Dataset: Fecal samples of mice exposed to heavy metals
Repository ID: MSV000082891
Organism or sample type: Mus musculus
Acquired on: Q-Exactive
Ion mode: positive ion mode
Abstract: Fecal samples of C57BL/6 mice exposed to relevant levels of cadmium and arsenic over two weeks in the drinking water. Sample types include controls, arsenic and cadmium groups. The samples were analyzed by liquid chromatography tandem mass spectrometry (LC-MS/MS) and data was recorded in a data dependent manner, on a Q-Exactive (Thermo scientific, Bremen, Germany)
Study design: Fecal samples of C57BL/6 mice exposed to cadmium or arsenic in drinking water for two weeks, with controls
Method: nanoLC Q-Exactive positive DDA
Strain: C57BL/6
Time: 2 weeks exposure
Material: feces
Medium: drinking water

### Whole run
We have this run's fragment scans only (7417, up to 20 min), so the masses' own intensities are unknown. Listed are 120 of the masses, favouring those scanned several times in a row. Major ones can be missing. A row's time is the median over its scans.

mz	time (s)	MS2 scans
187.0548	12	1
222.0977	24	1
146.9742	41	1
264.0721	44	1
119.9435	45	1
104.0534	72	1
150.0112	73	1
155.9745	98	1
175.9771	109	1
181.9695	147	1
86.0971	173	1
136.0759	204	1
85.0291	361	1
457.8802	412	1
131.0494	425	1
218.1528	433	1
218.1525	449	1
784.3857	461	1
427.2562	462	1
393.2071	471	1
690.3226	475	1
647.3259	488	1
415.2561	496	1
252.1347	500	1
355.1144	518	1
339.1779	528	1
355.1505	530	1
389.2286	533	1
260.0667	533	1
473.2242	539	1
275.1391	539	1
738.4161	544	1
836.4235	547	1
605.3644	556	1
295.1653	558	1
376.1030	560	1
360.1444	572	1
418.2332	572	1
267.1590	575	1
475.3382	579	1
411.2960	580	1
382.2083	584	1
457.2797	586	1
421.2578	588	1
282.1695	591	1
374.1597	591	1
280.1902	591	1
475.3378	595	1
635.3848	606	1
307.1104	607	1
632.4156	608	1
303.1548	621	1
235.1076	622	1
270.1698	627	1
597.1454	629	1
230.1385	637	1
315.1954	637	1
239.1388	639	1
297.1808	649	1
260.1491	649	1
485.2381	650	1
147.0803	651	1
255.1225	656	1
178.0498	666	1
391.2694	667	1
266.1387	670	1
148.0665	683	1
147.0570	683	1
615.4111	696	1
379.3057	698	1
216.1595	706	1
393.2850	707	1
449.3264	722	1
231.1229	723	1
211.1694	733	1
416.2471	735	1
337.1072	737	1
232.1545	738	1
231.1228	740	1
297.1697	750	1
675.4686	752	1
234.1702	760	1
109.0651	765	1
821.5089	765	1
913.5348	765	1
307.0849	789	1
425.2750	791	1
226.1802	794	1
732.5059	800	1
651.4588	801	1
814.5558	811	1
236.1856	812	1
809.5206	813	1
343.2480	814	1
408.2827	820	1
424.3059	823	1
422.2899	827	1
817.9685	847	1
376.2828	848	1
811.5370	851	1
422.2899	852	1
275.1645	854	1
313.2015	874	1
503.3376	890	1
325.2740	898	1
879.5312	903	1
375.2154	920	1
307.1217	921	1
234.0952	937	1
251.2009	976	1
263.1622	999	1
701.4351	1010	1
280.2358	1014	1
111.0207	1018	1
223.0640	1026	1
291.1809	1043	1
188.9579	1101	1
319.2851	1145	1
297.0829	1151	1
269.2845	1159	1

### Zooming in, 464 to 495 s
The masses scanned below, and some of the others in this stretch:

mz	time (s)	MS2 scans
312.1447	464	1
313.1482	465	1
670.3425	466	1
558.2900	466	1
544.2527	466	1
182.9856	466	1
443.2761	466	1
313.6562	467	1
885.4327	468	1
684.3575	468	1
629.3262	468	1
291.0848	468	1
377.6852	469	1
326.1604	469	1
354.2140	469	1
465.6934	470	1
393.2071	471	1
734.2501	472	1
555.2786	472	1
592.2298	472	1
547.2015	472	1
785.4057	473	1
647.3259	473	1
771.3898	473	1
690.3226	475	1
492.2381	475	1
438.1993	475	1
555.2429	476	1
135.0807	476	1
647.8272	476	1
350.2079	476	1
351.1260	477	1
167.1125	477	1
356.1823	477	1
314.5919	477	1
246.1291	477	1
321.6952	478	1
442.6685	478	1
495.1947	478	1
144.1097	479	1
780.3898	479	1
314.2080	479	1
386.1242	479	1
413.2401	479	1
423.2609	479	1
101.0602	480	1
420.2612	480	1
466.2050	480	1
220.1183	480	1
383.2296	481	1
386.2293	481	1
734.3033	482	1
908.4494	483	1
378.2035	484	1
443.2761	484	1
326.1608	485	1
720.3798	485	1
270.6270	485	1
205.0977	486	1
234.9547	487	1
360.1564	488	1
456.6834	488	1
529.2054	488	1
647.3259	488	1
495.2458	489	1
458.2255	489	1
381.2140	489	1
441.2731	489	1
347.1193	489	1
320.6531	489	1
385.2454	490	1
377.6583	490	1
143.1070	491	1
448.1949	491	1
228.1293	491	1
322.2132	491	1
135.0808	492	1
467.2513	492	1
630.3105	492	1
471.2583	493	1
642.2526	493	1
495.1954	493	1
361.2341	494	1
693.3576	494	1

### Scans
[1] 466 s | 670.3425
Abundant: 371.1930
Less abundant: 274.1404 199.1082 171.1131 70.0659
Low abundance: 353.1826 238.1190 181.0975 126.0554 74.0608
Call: Low-mass fragments fit 74.0608 C3H8NO+, 70.0659 C4H8N+. Possible markers: 70.0659 (proline immonium). Formula: undetermined. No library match.

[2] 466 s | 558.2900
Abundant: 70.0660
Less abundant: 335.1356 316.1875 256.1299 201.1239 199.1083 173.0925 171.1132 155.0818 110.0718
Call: Likely formula C23H39N7O9 ([M+H]+, ion C23H40N7O9+). This scan alone may not settle the call.
Fragment ions:
- m/z 70.0660 C4H8N+
- m/z 110.0718 C5H8N3+
- m/z 155.0818 C7H11N2O2+
- m/z 171.1132 C8H15N2O2+
- m/z 173.0925 C7H13N2O3+
- m/z 199.1083 C9H15N2O3+
- m/z 201.1239 C9H17N2O3+
- m/z 256.1299 C11H18N3O4+

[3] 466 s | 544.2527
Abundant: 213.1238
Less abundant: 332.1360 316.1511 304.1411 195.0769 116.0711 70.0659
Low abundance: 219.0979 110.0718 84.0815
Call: Tentative composition C25H34N7O7+.
Fragment ions:
- m/z 70.0659 C4H8N+
- m/z 84.0815 C5H10N+
- m/z 110.0718 C5H8N3+
- m/z 116.0711 C5H10NO2+
- m/z 195.0769 C9H11N2O3+
- m/z 213.1238 C10H17N2O3+
- m/z 219.0979 C8H15N2O5+
- m/z 332.1360 C15H18N5O4+

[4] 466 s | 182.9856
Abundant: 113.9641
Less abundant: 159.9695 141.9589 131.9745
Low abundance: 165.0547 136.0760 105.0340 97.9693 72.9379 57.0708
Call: Reads as iron adduct ion (FeC5H7N2O2+). This scan alone may not settle the call.

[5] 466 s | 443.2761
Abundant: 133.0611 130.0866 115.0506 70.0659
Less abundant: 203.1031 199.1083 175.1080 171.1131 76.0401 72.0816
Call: Low-mass fragments fit 115.0506 C4H7N2O2+, 76.0401 C2H6NO2+, 72.0816 C4H10N+, 70.0659 C4H8N+. Possible markers: 70.0659 (proline immonium). Formula: undetermined. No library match.

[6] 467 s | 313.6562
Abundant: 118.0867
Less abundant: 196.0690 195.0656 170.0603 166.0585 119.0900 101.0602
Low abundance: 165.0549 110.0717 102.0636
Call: Formula: undetermined. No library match.

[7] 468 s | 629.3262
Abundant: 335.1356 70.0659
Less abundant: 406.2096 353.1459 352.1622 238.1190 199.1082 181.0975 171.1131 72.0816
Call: Low-mass fragments fit 72.0816 C4H10N+, 70.0659 C4H8N+. Possible markers: 70.0659 (proline immonium). Formula: undetermined. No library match.

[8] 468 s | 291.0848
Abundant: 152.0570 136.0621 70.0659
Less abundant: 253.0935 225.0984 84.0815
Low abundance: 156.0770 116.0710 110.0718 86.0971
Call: Low-mass fragments fit 156.0770 C6H10N3O2+, 116.0710 C5H10NO2+, 86.0971 C5H12N+, 84.0815 C5H10N+, 70.0659 C4H8N+. Possible markers: 84.0815 (lysine or pipecolate immonium), 70.0659 (proline immonium). Formula: undetermined. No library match.

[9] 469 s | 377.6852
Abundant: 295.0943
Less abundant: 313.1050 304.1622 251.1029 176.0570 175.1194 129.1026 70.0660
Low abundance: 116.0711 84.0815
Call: Low-mass fragments fit 116.0711 C5H10NO2+, 84.0815 C5H10N+, 70.0660 C4H8N+. Possible markers: 70.0660 (proline immonium). Formula: undetermined. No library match.

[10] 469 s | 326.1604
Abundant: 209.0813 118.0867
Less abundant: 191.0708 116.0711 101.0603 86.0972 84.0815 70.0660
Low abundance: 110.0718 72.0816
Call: Tentative composition C16H24NO6+. This scan alone may not settle the call.
Fragment ions:
- m/z 70.0660 C4H8N+
- m/z 72.0816 C4H10N+
- m/z 84.0815 C5H10N+
- m/z 86.0972 C5H12N+
- m/z 101.0603 C5H9O2+
- m/z 116.0711 C5H10NO2+
- m/z 118.0867 C5H12NO2+
- m/z 191.0708 C11H11O3+ (C5H13NO3 lost)
- m/z 209.0813 C11H13O4+ (C5H11NO2 lost)

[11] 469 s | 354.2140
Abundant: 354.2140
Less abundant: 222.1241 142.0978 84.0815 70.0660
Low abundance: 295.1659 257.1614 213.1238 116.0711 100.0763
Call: Likely formula C16H27N5O4 ([M+H]+, ion C16H28N5O4+).
Fragment ions:
- m/z 70.0660 C4H8N+
- m/z 84.0815 C5H10N+
- m/z 100.0763 C5H10NO+
- m/z 116.0711 C5H10NO2+
- m/z 142.0978 C6H12N3O+
- m/z 213.1238 C10H17N2O3+ (C6H11N3O lost)
- m/z 222.1241 C11H16N3O2+ (C5H12N2O2 lost)
- m/z 257.1614 C11H21N4O3+ (C5H7NO lost)
- m/z 295.1659 C15H23N2O4+ (CH5N3 lost)
- m/z 354.2140 C16H28N5O4+ (precursor)

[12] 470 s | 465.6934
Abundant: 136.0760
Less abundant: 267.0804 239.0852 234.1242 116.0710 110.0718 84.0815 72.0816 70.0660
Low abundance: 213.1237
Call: Low-mass fragments fit 116.0710 C5H10NO2+, 84.0815 C5H10N+, 72.0816 C4H10N+, 70.0660 C4H8N+. Possible markers: 84.0815 (lysine or pipecolate immonium), 70.0660 (proline immonium). Formula: undetermined. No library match.

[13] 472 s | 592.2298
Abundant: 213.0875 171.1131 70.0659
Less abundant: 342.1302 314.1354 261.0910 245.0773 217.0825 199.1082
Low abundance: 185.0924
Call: Tentative composition C23H38N5O11S+.
Chance of each structure for C23H37N5O11S [M+H]+:
- CSCCC(NC(=O)C(CCC(=O)O)NC(=O)C(CC(=O)O)NC(=O)C1CCCN1C(=O)C(N)C(C)O)C(=O)O (in silico) (0.10)
- CSCCC(NC(=O)C(CCC(=O)O)NC(=O)C(CCC(=O)O)NC(=O)C(N)CO)C(=O)N1CCCC1C(=O)O (0.06)
- not listed (0.84)
Fragment ions:
- m/z 70.0659 C4H8N+
- m/z 171.1131 C8H15N2O2+
- m/z 185.0924 C8H13N2O3+
- m/z 199.1082 C9H15N2O3+
- m/z 213.0875 C9H13N2O4+
- m/z 217.0825 C8H13N2O5+
- m/z 245.0773 C9H13N2O6+
- m/z 342.1302 C14H20N3O7+

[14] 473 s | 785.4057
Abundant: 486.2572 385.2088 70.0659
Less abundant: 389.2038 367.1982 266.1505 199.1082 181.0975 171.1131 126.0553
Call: Low-mass fragments fit 70.0659 C4H8N+. Possible markers: 70.0659 (proline immonium). Formula: undetermined. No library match.

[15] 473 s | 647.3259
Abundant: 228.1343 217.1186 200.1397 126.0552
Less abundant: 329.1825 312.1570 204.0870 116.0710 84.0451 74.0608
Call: Composition C27H47N6O12+; not identified further. Class: Carboxylic acids and derivatives.
Fragment ions:
- m/z 74.0608 C3H8NO+
- m/z 84.0451 C4H6NO+
- m/z 116.0710 C5H10NO2+
- m/z 126.0552 C6H8NO2+
- m/z 200.1397 C9H18N3O2+
- m/z 204.0870 C8H14NO5+
- m/z 217.1186 C9H17N2O4+
- m/z 228.1343 C10H18N3O3+
- m/z 312.1570 C14H22N3O5+

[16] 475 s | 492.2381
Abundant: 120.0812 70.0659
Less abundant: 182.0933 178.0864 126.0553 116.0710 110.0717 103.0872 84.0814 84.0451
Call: Tentative composition C21H38N3O8S+. This spectrum alone may not be enough to confirm it.
Fragment ions:
- m/z 70.0659 C4H8N+
- m/z 84.0451 C4H6NO+
- m/z 84.0814 C5H10N+
- m/z 103.0872 C4H11N2O+
- m/z 110.0717 C5H8N3+
- m/z 116.0710 C5H10NO2+
- m/z 120.0812 C8H10N+
- m/z 126.0553 C6H8NO2+
- m/z 178.0864 C10H12NO2+
- m/z 182.0933 C8H12N3O2+

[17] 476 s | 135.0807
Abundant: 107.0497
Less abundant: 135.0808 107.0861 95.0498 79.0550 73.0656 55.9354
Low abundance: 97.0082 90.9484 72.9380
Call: Composition C9H11O+; not identified further.
Fragment ions:
- m/z 79.0550 C6H7+ (C3H4O lost)
- m/z 95.0498 C6H7O+ (C3H4 lost)
- m/z 107.0497 C7H7O+ (C2H4 lost)
- m/z 107.0861 C8H11+ (CO lost)
- m/z 135.0808 C9H11O+ (precursor)

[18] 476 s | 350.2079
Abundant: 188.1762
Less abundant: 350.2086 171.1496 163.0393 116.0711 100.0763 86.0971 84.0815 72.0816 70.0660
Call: Likely formula C18H27N3O4 ([M+H]+, ion C18H28N3O4+).
Chance of each structure for C18H27N3O4 [M+H]+:
- CC(=O)NCCCNCCCCNC(=O)C=Cc1ccc(O)c(O)c1 (in silico) (0.13)
- not listed (0.87)
Fragment ions:
- m/z 70.0660 C4H8N+
- m/z 72.0816 C4H10N+
- m/z 84.0815 C5H10N+
- m/z 86.0971 C5H12N+
- m/z 100.0763 C5H10NO+
- m/z 116.0711 C5H10NO2+
- m/z 163.0393 C9H7O3+ (C9H21N3O lost)
- m/z 171.1496 C9H19N2O+ (C9H9NO3 lost)
- m/z 188.1762 C9H22N3O+ (C9H6O3 lost)
- m/z 350.2086 C18H28N3O4+ (precursor)

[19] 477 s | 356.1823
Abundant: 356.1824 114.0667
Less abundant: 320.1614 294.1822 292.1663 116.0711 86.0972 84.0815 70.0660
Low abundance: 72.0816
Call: Composition C16H26N3O6+; not identified further.
Fragment ions:
- m/z 70.0660 C4H8N+
- m/z 72.0816 C4H10N+
- m/z 84.0815 C5H10N+
- m/z 86.0972 C5H12N+
- m/z 114.0667 C4H8N3O+
- m/z 292.1663 C15H22N3O3+ (CH2O2 + H2O lost)
- m/z 294.1822 C15H24N3O3+ (CH2O3 lost)
- m/z 320.1614 C16H22N3O4+ (2 H2O lost)
- m/z 356.1824 C16H26N3O6+ (precursor)

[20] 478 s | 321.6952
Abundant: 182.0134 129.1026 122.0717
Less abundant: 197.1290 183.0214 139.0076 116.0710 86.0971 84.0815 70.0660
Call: Low-mass fragments fit 116.0710 C5H10NO2+, 86.0971 C5H12N+, 84.0815 C5H10N+, 70.0660 C4H8N+. Possible markers: 86.0971 (leucine or isoleucine immonium), 84.0815 (lysine or pipecolate immonium), 70.0660 (proline immonium). Formula: undetermined. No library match.

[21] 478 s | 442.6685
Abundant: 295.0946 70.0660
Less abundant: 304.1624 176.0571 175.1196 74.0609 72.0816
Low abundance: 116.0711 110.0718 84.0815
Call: Low-mass fragments fit 116.0711 C5H10NO2+, 84.0815 C5H10N+, 74.0609 C3H8NO+, 72.0816 C4H10N+, 70.0660 C4H8N+. Possible markers: 70.0660 (proline immonium). Formula: undetermined. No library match.

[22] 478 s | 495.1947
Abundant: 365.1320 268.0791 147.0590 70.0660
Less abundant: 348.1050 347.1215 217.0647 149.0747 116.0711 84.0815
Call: Likely formula C19H34N4O7S2 ([M+H]+, ion C19H35N4O7S2+).
Chance of each structure for C19H34N4O7S2 [M+H]+:
- CC(C)(CO)C(O)C(=O)NCCC(=O)NCCSSCC(N)C(=O)N1CCCC1C(=O)O (in silico) (0.13)
- not listed (0.87)
Fragment ions:
- m/z 70.0660 C4H8N+
- m/z 84.0815 C5H10N+
- m/z 116.0711 C5H10NO2+
- m/z 147.0590 C5H11N2OS+
- m/z 149.0747 C5H13N2OS+
- m/z 365.1320 C13H25N4O4S2+ (C6H10O3 lost)

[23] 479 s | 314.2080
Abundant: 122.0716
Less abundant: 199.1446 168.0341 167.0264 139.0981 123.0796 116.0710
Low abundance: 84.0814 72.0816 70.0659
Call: Likely formula C15H27N3O4 ([M+H]+, ion C15H28N3O4+). This scan alone may not settle the call.
Fragment ions:
- m/z 70.0659 C4H8N+
- m/z 72.0816 C4H10N+
- m/z 84.0814 C5H10N+
- m/z 116.0710 C5H10NO2+ (C10H18N2O2 lost)
- m/z 122.0716 C6H8N3+ (C9H20O4 lost)
- m/z 123.0796 C6H9N3+•
- m/z 199.1446 C10H19N2O2+ (C5H9NO2 lost)

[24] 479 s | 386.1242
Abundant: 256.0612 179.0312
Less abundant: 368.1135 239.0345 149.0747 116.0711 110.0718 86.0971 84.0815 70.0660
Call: Neutral losses: H2O to 368.1135. Low-mass fragments fit 116.0711 C5H10NO2+, 86.0971 C5H12N+, 84.0815 C5H10N+, 70.0660 C4H8N+. Possible markers: 86.0971 (leucine or isoleucine immonium), 84.0815 (lysine or pipecolate immonium), 70.0660 (proline immonium). Tentative formulas, best first: C12H24N3O9S+, score 0.27. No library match.

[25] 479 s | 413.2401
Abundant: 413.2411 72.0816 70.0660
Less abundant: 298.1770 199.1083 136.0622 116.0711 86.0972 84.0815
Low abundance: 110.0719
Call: Low-mass fragments fit 116.0711 C5H10NO2+, 86.0972 C5H12N+, 84.0815 C5H10N+, 72.0816 C4H10N+, 70.0660 C4H8N+. Possible markers: 86.0972 (leucine or isoleucine immonium), 84.0815 (lysine or pipecolate immonium), 70.0660 (proline immonium). Tentative formulas, best first: C19H33N4O6+, score 0.12. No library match.

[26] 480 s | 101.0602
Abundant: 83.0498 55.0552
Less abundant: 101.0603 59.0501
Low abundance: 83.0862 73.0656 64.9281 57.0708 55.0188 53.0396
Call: Composition C5H9O2+; not identified further. May be an in-source fragment.
Fragment ions:
- m/z 55.0552 C4H7+ (CH2O2 lost)
- m/z 59.0501 C3H7O+ (C2H2O lost)
- m/z 83.0498 C5H7O+ (H2O lost)
- m/z 101.0603 C5H9O2+ (precursor)

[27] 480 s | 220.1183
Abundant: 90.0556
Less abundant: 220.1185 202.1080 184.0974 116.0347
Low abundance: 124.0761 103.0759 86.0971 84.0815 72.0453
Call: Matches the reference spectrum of pantothenic acid. Formula C9H17NO5, ion [M+H]+, structure CC(C)(CO)C(O)C(=O)NCCC(=O)O.
Fragment ions:
- m/z 72.0453 C3H6NO+ (C6H12O4 lost)
- m/z 86.0971 C5H12N+ (C4H6O5 lost)
- m/z 90.0556 C3H8NO2+ (C6H10O3 lost)
- m/z 103.0759 C5H11O2+ from *C(O)C(C)(C)CO
- m/z 116.0347 C4H6NO3+ from *C(=O)NCCC(=O)O
- m/z 124.0761 C7H10NO+
- m/z 184.0974 C9H14NO3+ (2 H2O lost)
- m/z 202.1080 C9H16NO4+ (H2O lost)
- m/z 220.1185 C9H18NO5+ (precursor)

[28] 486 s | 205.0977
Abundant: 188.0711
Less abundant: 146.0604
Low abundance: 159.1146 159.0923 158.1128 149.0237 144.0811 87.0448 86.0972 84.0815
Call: Level 2: Tryptophan | C11H12N2O2 | [M+H]+ | C(N)(Cc1c[nH]c2ccccc12)C(=O)O Ambiguous: O=C(O)CNCc1c[nH]c2ccccc12 fits too. Class: Organoheterocyclic compounds / Indoles and derivatives.
Fragment ions:
- m/z 144.0811 C10H10N+ (CH3NO2 lost)
- m/z 146.0604 C9H8NO+ (C2H5NO lost)
- m/z 159.0923 C10H11N2+ (CH2O2 lost)
- m/z 188.0711 C11H10NO2+ (NH3 lost)

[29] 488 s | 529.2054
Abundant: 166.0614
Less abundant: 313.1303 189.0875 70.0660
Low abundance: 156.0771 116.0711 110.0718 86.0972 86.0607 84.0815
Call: Low-mass fragments fit 86.0972 C5H12N+, 86.0607 C4H8NO+, 84.0815 C5H10N+, 70.0660 C4H8N+. Possible markers: 70.0660 (proline immonium). Formula: undetermined. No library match.

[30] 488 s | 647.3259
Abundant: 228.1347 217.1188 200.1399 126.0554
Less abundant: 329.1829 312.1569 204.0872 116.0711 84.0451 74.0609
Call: Composition C27H47N6O12+; not identified further. Class: Carboxylic acids and derivatives.
Fragment ions:
- m/z 74.0609 C3H8NO+
- m/z 84.0451 C4H6NO+
- m/z 116.0711 C5H10NO2+
- m/z 126.0554 C6H8NO2+
- m/z 200.1399 C9H18N3O2+
- m/z 204.0872 C8H14NO5+
- m/z 217.1188 C9H17N2O4+
- m/z 228.1347 C10H18N3O3+
- m/z 312.1569 C14H22N3O5+

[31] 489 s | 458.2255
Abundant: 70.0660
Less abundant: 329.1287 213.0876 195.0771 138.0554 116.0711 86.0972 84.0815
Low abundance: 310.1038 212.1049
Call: Likely formula C19H31N5O8 ([M+H]+, ion C19H32N5O8+). This scan alone may not settle the call.
Fragment ions:
- m/z 70.0660 C4H8N+
- m/z 84.0815 C5H10N+
- m/z 86.0972 C5H12N+
- m/z 116.0711 C5H10NO2+
- m/z 138.0554 C7H8NO2+
- m/z 195.0771 C9H11N2O3+
- m/z 212.1049 C9H14N3O3+
- m/z 213.0876 C9H13N2O4+
- m/z 310.1038 C13H16N3O6+ (C6H16N2O2 lost)

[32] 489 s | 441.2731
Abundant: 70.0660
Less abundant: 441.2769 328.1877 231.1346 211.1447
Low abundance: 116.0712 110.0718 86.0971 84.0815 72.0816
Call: Low-mass fragments fit 116.0712 C5H10NO2+, 86.0971 C5H12N+, 84.0815 C5H10N+, 72.0816 C4H10N+, 70.0660 C4H8N+. Possible markers: 70.0660 (proline immonium). Tentative formulas, best first: C21H37N4O6+, score 0.29. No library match.

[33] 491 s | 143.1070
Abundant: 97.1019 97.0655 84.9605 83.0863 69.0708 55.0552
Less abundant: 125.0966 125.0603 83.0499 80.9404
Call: Likely formula C8H14O2 ([M+H]+, ion C8H15O2+).
Fragment ions:
- m/z 55.0552 C4H7+ (C4H8O2 lost)
- m/z 69.0708 C5H9+ (C3H6O2 lost)
- m/z 83.0499 C5H7O+ (C3H8O lost)
- m/z 83.0863 C6H11+ (C2H4O2 lost)
- m/z 97.0655 C6H9O+ (C2H6O lost)
- m/z 97.1019 C7H13+ (CH2O2 lost)
- m/z 125.0966 C8H13O+ (H2O lost)

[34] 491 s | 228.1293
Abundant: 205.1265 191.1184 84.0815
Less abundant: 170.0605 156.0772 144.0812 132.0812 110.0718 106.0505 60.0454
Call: Formula: undetermined. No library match.

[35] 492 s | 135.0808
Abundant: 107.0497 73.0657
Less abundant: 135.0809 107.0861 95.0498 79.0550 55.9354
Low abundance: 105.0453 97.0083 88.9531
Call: Composition C9H11O+; not identified further.
Fragment ions:
- m/z 79.0550 C6H7+ (C3H4O lost)
- m/z 95.0498 C6H7O+ (C3H4 lost)
- m/z 107.0497 C7H7O+ (C2H4 lost)
- m/z 107.0861 C8H11+ (CO lost)
- m/z 135.0809 C9H11O+ (precursor)

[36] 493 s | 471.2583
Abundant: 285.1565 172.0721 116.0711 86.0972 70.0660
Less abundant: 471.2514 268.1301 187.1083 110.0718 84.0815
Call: Low-mass fragments fit 172.0721 C6H10N3O3+, 116.0711 C5H10NO2+, 86.0972 C5H12N+, 84.0815 C5H10N+, 70.0660 C4H8N+. Possible markers: 86.0972 (leucine or isoleucine immonium), 84.0815 (lysine or pipecolate immonium), 70.0660 (proline immonium). Formula: undetermined. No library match.

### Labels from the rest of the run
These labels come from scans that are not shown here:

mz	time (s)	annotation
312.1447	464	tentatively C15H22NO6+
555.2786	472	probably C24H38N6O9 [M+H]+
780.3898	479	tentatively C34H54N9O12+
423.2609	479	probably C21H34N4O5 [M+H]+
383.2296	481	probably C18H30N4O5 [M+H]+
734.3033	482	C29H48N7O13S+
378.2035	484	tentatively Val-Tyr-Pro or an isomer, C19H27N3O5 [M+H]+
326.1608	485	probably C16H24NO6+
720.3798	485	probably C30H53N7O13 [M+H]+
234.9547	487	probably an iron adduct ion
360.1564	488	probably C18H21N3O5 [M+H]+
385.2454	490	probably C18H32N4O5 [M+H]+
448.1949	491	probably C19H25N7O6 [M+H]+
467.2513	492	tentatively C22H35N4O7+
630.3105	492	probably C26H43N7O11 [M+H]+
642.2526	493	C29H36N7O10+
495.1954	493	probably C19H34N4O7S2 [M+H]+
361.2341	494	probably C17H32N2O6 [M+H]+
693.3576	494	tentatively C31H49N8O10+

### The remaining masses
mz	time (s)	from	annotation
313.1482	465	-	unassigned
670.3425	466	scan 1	unassigned
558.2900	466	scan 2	probably C23H39N7O9 [M+H]+
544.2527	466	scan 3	tentatively C25H34N7O7+
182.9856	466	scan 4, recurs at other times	probably an iron adduct ion (perhaps background, or a peak's tail)
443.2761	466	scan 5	unassigned
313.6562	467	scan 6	unassigned
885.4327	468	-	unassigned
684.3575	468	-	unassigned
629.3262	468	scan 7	unassigned
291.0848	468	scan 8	unassigned
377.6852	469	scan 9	unassigned
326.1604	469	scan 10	tentatively C16H24NO6+
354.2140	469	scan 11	probably C16H27N5O4 [M+H]+
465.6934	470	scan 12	unassigned
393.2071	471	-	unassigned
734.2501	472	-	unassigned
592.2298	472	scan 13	tentatively C23H38N5O11S+
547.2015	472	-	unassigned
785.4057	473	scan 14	unassigned
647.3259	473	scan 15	C27H47N6O12+
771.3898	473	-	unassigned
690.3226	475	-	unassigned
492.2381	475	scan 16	tentatively C21H38N3O8S+
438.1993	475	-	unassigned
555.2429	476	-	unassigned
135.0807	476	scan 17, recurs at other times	C9H11O+ (perhaps background, or a peak's tail)
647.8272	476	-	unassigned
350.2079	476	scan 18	probably C18H27N3O4 [M+H]+
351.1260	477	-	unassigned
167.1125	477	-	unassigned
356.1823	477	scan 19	C16H26N3O6+
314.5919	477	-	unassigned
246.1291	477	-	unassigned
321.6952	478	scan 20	unassigned
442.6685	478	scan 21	unassigned
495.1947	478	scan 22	probably C19H34N4O7S2 [M+H]+
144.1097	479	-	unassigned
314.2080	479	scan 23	probably C15H27N3O4 [M+H]+
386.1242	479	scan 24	unassigned
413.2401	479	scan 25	unassigned
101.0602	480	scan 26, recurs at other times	C5H9O2+ (perhaps background, or a peak's tail)
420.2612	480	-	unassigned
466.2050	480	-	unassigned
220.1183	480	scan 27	putatively pantothenic acid, C9H17NO5 [M+H]+
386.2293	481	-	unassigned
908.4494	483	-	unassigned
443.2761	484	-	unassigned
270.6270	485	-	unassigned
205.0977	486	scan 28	putatively Tryptophan or an isomer, C11H12N2O2 [M+H]+
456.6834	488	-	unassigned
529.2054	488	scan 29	unassigned
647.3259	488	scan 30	C27H47N6O12+
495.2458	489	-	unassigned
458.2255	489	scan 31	probably C19H31N5O8 [M+H]+
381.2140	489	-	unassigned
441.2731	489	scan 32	unassigned
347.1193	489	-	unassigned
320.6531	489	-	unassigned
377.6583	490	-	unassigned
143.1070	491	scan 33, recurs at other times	probably C8H14O2 [M+H]+ (perhaps background, or a peak's tail)
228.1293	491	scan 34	unassigned
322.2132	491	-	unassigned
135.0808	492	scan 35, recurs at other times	C9H11O+ (perhaps background, or a peak's tail)
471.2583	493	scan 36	unassigned